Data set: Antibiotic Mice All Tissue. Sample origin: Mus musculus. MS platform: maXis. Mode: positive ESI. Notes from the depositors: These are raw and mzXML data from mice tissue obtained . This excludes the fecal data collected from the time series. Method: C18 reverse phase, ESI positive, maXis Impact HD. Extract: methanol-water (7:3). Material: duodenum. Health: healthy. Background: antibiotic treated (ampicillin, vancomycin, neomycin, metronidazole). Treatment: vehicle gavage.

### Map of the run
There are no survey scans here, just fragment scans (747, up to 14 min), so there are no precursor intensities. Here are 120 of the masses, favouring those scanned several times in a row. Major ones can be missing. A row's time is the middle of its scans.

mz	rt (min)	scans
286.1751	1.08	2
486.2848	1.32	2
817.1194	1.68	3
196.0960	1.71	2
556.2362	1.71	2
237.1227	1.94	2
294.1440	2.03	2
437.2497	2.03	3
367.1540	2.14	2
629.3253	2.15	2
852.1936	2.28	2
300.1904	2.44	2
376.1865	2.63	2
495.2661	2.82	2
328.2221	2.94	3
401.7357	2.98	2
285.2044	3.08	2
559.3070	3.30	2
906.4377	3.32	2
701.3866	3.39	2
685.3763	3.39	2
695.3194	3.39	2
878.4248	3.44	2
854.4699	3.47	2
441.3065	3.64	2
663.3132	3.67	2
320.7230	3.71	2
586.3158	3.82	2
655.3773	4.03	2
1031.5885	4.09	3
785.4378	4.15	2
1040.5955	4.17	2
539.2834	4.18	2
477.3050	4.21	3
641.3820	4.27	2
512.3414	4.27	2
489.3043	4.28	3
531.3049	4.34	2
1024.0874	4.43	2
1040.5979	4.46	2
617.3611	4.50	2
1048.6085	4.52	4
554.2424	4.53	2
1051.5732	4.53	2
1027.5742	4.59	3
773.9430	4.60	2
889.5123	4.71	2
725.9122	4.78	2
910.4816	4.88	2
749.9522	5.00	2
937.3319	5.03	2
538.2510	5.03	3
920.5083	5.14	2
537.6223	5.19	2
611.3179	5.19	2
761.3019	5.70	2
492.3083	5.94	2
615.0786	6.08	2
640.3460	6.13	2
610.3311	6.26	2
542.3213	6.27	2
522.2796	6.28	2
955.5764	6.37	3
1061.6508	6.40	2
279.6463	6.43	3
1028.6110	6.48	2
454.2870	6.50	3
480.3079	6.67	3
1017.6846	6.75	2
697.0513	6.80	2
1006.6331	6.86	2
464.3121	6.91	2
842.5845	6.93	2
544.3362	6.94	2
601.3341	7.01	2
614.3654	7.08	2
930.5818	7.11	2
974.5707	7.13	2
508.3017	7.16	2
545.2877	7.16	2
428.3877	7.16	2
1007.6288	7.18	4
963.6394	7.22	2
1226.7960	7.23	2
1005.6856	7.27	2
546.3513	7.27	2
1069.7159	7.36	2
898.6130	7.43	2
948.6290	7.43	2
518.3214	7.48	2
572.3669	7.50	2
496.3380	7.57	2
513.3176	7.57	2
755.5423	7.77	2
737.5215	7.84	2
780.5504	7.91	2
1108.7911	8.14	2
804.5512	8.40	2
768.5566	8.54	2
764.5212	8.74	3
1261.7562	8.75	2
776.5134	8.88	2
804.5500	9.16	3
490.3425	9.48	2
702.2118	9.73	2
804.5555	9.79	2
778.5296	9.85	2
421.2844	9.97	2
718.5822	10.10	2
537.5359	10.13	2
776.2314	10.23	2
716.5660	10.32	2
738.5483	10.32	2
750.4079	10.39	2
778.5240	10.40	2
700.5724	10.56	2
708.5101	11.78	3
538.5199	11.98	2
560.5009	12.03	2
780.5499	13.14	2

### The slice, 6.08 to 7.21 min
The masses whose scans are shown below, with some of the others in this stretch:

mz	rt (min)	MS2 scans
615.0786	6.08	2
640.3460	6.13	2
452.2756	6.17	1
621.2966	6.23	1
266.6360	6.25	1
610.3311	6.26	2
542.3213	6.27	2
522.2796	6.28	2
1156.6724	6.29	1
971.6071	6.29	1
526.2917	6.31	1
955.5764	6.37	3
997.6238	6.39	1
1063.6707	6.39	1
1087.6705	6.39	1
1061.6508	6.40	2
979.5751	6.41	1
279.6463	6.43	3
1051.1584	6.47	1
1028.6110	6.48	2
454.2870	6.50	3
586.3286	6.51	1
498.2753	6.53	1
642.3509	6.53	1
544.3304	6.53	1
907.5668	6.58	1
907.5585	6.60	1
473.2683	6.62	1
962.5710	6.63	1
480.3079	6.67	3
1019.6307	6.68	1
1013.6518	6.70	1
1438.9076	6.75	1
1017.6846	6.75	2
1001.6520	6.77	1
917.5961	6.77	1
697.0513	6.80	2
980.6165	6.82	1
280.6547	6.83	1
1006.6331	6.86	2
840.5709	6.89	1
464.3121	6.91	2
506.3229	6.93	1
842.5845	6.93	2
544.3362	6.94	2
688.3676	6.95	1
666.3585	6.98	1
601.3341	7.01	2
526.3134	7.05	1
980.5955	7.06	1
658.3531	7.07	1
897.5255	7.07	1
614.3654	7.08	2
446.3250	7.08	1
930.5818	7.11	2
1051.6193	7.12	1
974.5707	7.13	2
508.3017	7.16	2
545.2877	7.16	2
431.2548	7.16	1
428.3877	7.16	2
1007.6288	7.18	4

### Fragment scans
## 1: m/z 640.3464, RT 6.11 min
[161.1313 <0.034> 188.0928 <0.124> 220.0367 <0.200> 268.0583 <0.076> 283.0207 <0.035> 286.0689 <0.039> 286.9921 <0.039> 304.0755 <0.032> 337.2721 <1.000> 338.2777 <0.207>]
The ion is C29H55NO12P+. Likely class: Glycerophospholipids.
Peak assignments: 220.0367 C7H11NO5P+ | 337.2721 C21H37O3+

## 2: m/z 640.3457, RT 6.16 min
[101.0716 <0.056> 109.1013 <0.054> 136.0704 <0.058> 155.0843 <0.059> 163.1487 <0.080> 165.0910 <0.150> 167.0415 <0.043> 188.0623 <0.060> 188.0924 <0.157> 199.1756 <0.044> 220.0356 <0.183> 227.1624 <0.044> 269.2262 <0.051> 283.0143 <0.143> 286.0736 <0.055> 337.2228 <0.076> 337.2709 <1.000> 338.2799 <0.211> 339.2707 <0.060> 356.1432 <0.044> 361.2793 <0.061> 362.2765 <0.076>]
Best ion formula, uncertain: C29H55NO12P+. Likely class: Glycerophospholipids.
Ranked candidates for C29H54NO12P [M+H]+: CCCCCC=CCC=CCCCCCCCC(=O)OCC(O)COP(=O)(O)OCCNCC1(O)OCC(O)C(O)C1O 0.16 | Hexosyl LPE 18:2, CCCCCC=CCC=CCCCCCCCC(=O)OC(CO)COP(=O)(O)OCCNC1OC(CO)C(O)C(O)C1O 0.15 | CCCCCC=CCC=CCCCCCCCC(=O)OC(CO)COP(=O)(O)OCCNCC1(O)OCC(O)C(O)C1O 0.04 | not listed 0.65
Peak assignments: 109.1013 C8H13+ | 155.0843 C12H11+ | 165.0910 C10H13O2+ | 220.0356 C7H11NO5P+ | 227.1624 C13H23O3+ | 269.2262 C20H29+ | 283.0143 C15H8O4P+ | 337.2709 C21H37O3+ | 338.2799 C17H41NO3P+

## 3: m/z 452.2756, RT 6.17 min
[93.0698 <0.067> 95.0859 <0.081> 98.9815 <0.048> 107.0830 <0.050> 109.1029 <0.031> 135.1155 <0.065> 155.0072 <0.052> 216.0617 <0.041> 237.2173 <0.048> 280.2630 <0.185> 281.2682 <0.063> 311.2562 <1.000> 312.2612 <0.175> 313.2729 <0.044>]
LPE 16:1, C21H42NO7P, [M+H]+; lysophosphatidylethanolamine by its class-specific fragments.
Peak assignments: 93.0698 C7H9+ | 95.0859 C7H11+ | 135.1155 C10H15+ | 216.0617 C5H15NO6P+ | 280.2630 C18H34NO+ | 311.2562 C19H35O3+ | 313.2729 C19H37O3+

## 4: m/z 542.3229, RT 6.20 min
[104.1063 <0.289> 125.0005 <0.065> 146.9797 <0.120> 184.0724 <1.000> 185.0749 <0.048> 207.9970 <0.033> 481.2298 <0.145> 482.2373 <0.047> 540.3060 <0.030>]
Likely the lipid LPC 20:5 (C28H48NO7P, [M+H]+).
Peak assignments: 104.1063 C5H14NO+ | 184.0724 C5H15NO4P+

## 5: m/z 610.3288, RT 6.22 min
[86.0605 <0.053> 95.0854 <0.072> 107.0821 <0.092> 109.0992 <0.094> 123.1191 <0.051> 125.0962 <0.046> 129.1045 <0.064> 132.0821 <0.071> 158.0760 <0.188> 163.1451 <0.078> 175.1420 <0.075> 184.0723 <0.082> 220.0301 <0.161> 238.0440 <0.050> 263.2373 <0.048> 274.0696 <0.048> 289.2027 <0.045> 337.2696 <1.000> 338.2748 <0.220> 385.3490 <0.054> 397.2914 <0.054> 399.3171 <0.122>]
Small ions: 95.0854 C7H11+, 86.0605 C4H8NO+. No formula scored well. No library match.

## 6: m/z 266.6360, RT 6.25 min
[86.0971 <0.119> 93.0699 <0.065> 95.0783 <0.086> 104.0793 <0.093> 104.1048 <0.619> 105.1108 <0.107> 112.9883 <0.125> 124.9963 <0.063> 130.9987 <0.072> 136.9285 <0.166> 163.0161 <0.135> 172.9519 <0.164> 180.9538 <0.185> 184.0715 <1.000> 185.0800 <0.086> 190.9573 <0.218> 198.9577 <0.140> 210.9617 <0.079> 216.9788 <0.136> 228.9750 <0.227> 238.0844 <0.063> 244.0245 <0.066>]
No formula scored well. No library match.

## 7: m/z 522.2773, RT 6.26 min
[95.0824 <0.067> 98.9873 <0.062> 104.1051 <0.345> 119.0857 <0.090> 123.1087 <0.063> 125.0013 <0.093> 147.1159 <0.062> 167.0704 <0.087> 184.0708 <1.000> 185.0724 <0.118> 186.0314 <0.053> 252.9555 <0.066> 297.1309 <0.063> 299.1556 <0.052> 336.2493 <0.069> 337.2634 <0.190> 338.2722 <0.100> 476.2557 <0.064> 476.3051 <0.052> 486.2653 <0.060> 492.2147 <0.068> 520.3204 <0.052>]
Small ions: 147.1159 C11H15+, 119.0857 C9H11+. No formula scored well. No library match.

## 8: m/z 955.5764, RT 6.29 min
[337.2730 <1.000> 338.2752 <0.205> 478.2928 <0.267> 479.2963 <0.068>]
Best ion formula, uncertain: C46H89N2O14P2+. Likely class: Glycerophospholipids.
Peak assignments: 337.2730 C21H37O3+

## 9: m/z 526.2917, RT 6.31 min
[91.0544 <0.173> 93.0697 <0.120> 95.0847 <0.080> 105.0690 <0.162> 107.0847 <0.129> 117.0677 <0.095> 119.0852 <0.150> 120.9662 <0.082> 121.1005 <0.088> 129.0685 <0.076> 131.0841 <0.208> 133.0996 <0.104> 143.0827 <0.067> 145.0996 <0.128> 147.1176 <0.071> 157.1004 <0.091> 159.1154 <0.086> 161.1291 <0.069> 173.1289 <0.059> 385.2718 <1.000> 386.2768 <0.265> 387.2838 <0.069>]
The ion is C27H45NO7P+.
Peak assignments: 91.0544 C7H7+ | 93.0697 C7H9+ | 95.0847 C7H11+ | 105.0690 C8H9+ | 107.0847 C8H11+ | 119.0852 C9H11+ | 121.1005 C9H13+ | 129.0685 C10H9+ | 131.0841 C10H11+ | 145.0996 C11H13+ | 157.1004 C12H13+ | 159.1154 C12H15+ | 385.2718 C25H37O3+

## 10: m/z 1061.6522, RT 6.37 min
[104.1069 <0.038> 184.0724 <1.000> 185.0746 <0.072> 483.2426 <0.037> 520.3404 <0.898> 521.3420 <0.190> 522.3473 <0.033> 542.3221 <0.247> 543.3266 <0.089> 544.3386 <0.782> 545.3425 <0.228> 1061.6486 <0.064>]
Best ion formula, uncertain: C52H100N2NaO14P2+. Some main peaks are unassigned, so the spectrum may be mixed.

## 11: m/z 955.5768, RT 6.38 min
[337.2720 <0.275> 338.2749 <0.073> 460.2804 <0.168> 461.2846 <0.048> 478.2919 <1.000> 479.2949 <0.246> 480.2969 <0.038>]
Best ion formula, uncertain: C46H89N2O14P2+.
Peak assignments: 337.2720 C21H37O3+

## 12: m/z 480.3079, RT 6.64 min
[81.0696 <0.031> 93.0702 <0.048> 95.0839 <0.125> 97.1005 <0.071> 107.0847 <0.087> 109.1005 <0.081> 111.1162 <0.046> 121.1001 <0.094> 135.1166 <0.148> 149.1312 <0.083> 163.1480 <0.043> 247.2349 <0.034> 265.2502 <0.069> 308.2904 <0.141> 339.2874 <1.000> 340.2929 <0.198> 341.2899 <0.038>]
LPE 18:1, C23H46NO7P, [M+H]+; lysophosphatidylethanolamine by its class-specific fragments.
Peak assignments: 93.0702 C7H9+ | 97.1005 C7H13+ | 107.0847 C8H11+ | 109.1005 C8H13+ | 111.1162 C8H15+ | 121.1001 C9H13+ | 135.1166 C10H15+ | 149.1312 C11H17+ | 163.1480 C12H19+ | 265.2502 C18H33O+ | 339.2874 C21H39O3+

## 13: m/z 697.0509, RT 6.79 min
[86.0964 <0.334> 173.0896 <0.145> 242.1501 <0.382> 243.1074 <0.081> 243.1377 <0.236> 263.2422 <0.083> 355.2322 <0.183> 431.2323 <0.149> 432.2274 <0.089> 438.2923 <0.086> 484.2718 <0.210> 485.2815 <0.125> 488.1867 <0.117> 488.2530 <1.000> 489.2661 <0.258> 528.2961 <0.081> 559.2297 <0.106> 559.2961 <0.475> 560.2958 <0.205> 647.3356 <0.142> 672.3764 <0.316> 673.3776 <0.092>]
Small ions: 86.0964 C5H12N+. Possible markers: 86.0964 (leucine or isoleucine immonium). No formula scored well. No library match.

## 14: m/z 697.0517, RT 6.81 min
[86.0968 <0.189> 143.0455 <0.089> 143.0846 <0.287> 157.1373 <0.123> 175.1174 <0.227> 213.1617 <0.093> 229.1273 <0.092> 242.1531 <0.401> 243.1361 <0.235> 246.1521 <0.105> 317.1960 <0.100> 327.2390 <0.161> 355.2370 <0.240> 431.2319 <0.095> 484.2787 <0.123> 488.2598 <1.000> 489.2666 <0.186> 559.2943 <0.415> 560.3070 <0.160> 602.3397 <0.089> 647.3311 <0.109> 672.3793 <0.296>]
Small ions: 143.0846 C11H11+, 86.0968 C5H12N+. Possible markers: 86.0968 (leucine or isoleucine immonium). No formula scored well. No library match.

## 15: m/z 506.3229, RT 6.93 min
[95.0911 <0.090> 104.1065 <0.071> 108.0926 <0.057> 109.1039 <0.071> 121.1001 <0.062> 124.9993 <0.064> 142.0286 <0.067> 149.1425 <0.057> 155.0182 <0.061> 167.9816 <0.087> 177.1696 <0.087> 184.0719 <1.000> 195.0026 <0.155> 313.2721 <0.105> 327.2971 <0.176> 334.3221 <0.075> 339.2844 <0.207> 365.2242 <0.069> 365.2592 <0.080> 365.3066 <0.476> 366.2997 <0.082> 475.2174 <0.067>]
Best ion formula, uncertain: C25H49NO7P+. Likely class: Glycerophospholipids.
Peak assignments: 104.1065 C5H14NO+ | 121.1001 C9H13+ | 124.9993 C2H6O4P+ | 184.0719 C5H15NO4P+ | 313.2721 C19H37O3+ | 366.2997 C22H40NO3+

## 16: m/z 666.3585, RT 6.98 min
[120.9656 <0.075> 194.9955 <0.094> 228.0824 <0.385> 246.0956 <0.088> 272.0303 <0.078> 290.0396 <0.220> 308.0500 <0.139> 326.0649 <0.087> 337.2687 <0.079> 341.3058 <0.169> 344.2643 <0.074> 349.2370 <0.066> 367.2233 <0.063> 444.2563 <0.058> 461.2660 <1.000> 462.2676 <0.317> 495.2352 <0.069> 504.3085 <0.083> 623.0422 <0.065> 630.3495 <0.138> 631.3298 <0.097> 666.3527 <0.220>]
Best ion formula, uncertain: C29H58NNaO12P+.
Ranked candidates for C29H58NO12P [M+Na]+: CCCCCCCCCCCCCCCCCC(=O)OCC(O)COP(=O)(O)OCCNCC1(O)OCC(O)C(O)C1O 0.10 | CCCCCCCCCCCCCCCCCC(=O)OC(CO)COP(=O)(O)OCCNCC1(O)OCC(O)C(O)C1O 0.05 | not listed 0.85
Peak assignments: 228.0824 C8H15NNaO5+ | 246.0956 C10H16NO6+ | 337.2687 C19H38NaO3+ | 349.2370 C21H33O4+ | 367.2233 C17H36O6P+ | 461.2660 C23H42O7P+ | 495.2352 C22H40O10P+ | 504.3085 C25H47NO7P+ | 666.3527 C29H58NNaO12P+ (precursor)

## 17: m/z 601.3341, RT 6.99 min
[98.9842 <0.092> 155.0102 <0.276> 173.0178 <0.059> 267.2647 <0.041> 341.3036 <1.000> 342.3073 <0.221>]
Likely the lipid LPI 18:0 (C27H53O12P, [M+H]+).
Peak assignments: 98.9842 H4O4P+ | 155.0102 C3H8O5P+ | 341.3036 C21H41O3+

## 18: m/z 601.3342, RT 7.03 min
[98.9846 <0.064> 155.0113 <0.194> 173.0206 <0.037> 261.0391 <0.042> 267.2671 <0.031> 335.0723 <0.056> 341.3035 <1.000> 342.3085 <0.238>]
Likely the lipid LPI 18:0 (C27H53O12P, [M+H]+).
Peak assignments: 98.9846 H4O4P+ | 261.0391 C13H9O6+ | 335.0723 C9H20O11P+ | 341.3035 C21H41O3+

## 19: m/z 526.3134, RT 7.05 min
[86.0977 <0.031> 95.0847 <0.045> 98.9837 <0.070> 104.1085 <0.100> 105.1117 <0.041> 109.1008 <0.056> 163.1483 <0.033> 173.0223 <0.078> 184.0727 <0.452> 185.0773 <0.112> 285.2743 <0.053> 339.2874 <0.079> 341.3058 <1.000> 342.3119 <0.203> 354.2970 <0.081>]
A weak lead: LPS 18:0, C24H48NO9P, [M+H]+.
Peak assignments: 95.0847 C7H11+ | 98.9837 H4O4P+ | 109.1008 C8H13+ | 184.0727 C5H15NO4P+ | 339.2874 C21H39O3+ | 341.3058 C21H41O3+ | 354.2970 C21H40NO3+

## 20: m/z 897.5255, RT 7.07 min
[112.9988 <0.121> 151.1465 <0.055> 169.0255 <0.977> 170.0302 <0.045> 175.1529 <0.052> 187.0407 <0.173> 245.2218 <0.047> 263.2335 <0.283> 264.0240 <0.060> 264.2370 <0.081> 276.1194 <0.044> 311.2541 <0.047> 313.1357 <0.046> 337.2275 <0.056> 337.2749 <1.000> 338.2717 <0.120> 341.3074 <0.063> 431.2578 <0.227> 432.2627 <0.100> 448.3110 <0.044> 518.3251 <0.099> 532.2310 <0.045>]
Best ion formula, uncertain: C44H83O14P2+.
Peak assignments: 112.9988 CH6O4P+ | 151.1465 C11H19+ | 169.0255 C4H10O5P+ | 431.2578 C29H35O3+

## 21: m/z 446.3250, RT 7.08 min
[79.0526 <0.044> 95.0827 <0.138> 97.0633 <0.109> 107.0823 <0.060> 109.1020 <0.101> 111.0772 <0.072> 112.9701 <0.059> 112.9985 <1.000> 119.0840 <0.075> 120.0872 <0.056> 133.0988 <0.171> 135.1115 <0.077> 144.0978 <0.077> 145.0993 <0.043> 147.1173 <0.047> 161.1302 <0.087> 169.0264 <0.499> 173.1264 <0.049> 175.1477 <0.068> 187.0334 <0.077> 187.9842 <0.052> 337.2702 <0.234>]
Best ion formula, uncertain: C27H44NO4+. This scan alone may not settle the call. Some main peaks are unassigned, so the spectrum may be mixed.

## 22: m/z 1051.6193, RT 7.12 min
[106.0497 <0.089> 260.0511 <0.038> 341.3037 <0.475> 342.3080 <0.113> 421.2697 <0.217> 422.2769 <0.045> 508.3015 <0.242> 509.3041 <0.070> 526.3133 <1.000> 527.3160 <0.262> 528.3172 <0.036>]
Appears at about the same time as scan 19, and together they fit one molecule, C24H48NO9P, as [M+H]+ there and [2M+H]+ here. The ion is then C48H97N2O18P2+.

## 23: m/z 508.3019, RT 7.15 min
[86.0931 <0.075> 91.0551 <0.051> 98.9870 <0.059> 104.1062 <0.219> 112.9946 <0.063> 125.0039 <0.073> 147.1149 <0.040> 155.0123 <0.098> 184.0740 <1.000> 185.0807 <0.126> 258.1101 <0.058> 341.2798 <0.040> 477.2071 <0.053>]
Likely formula C24H46NO8P ([M+H]+, ion C24H47NO8P+). Likely class: Glycerophospholipids.
Peak assignments: 104.1062 C5H14NO+ | 185.0807 C9H13O4+

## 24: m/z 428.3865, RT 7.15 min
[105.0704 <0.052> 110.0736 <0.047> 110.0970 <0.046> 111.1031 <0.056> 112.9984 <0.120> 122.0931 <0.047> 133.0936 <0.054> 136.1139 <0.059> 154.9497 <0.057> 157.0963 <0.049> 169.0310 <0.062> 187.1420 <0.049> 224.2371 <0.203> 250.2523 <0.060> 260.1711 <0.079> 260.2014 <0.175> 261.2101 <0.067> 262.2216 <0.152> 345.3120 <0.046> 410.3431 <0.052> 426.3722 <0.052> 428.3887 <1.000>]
Small ions: 110.0970 C7H12N+, 105.0704 C8H9+. No formula scored well. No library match.

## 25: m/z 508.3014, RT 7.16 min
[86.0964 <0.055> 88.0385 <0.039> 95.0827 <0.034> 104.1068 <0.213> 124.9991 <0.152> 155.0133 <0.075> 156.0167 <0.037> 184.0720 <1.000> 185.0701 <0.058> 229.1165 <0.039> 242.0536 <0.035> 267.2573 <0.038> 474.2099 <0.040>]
Likely formula C24H46NO8P ([M+H]+, ion C24H47NO8P+).
Peak assignments: 86.0964 C5H12N+ | 104.1068 C5H14NO+ | 124.9991 C2H6O4P+ | 184.0720 C5H15NO4P+

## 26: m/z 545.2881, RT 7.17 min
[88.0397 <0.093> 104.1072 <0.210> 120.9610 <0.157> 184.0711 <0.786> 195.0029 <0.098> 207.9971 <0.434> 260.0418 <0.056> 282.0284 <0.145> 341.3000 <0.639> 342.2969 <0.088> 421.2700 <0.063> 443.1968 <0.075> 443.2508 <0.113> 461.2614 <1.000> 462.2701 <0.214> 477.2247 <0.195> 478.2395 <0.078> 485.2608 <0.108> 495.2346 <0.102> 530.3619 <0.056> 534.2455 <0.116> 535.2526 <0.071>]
Mass differences fit C5H8 to 477.2247. Small ions: 104.1072 C5H14NO+, 88.0397 C3H6NO2+. Possible markers: 104.1072 (choline). No formula scored well. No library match.

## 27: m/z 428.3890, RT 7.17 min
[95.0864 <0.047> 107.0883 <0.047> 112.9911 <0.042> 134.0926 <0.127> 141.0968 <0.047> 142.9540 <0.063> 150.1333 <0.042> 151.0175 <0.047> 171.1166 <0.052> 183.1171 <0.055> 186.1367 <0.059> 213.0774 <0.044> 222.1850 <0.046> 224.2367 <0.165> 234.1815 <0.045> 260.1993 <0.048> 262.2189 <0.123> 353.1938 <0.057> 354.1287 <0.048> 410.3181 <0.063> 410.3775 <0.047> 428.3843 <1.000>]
Mass differences fit H2O to 410.3775. Small ions: 171.1166 C13H15+. No formula scored well. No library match.

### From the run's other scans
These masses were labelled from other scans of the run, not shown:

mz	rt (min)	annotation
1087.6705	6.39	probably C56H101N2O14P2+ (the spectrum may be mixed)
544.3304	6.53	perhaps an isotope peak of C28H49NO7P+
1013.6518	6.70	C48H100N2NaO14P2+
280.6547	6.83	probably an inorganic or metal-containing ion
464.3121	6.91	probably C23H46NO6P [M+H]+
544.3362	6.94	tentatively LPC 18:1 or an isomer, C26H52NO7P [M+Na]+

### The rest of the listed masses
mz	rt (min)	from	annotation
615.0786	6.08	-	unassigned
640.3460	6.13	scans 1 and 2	C29H55NO12P+
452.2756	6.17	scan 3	LPE 16:1, C21H42NO7P [M+H]+
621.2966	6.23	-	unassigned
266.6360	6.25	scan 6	unassigned
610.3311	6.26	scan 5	unassigned
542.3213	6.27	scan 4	likely LPC 20:5, C28H48NO7P [M+H]+
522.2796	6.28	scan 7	unassigned
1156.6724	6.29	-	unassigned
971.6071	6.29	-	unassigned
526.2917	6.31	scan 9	C27H45NO7P+
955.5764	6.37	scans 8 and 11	tentatively C46H89N2O14P2+
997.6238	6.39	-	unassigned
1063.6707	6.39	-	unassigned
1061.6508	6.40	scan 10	tentatively C52H100N2NaO14P2+ (the spectrum may be mixed)
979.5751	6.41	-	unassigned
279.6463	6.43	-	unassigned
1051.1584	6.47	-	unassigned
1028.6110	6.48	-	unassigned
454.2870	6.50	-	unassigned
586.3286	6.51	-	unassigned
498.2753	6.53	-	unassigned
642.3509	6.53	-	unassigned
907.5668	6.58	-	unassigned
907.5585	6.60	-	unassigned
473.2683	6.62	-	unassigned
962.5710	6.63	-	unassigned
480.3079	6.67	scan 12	LPE 18:1, C23H46NO7P [M+H]+
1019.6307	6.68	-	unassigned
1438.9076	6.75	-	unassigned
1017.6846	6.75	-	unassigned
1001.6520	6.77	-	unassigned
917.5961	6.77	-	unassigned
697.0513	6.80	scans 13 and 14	unassigned
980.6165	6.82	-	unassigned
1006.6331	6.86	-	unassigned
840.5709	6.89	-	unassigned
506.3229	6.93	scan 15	tentatively C25H49NO7P+
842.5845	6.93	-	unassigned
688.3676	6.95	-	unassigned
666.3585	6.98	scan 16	tentatively C29H58NNaO12P+
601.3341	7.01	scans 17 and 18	likely LPI 18:0, C27H53O12P [M+H]+
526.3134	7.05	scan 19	tentatively LPS 18:0, C24H48NO9P [M+H]+
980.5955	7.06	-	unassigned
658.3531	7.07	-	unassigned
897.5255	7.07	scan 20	tentatively C44H83O14P2+
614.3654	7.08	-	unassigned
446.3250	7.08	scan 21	tentatively C27H44NO4+ (the spectrum may be mixed)
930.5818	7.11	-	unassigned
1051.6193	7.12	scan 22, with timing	probably [2M+H]+ of the molecule that gives 526.3134 (tentatively LPS 18:0)
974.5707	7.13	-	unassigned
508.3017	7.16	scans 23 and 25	probably C24H46NO8P [M+H]+
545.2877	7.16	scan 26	unassigned
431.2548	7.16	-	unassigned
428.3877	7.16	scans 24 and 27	unassigned
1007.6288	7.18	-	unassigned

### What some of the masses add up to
- At 7.05 min, 2 masses probably come from one molecule, tentatively LPS 18:0 (C24H48NO9P): 526.3134 [M+H]+ and 1051.6193 [2M+H]+.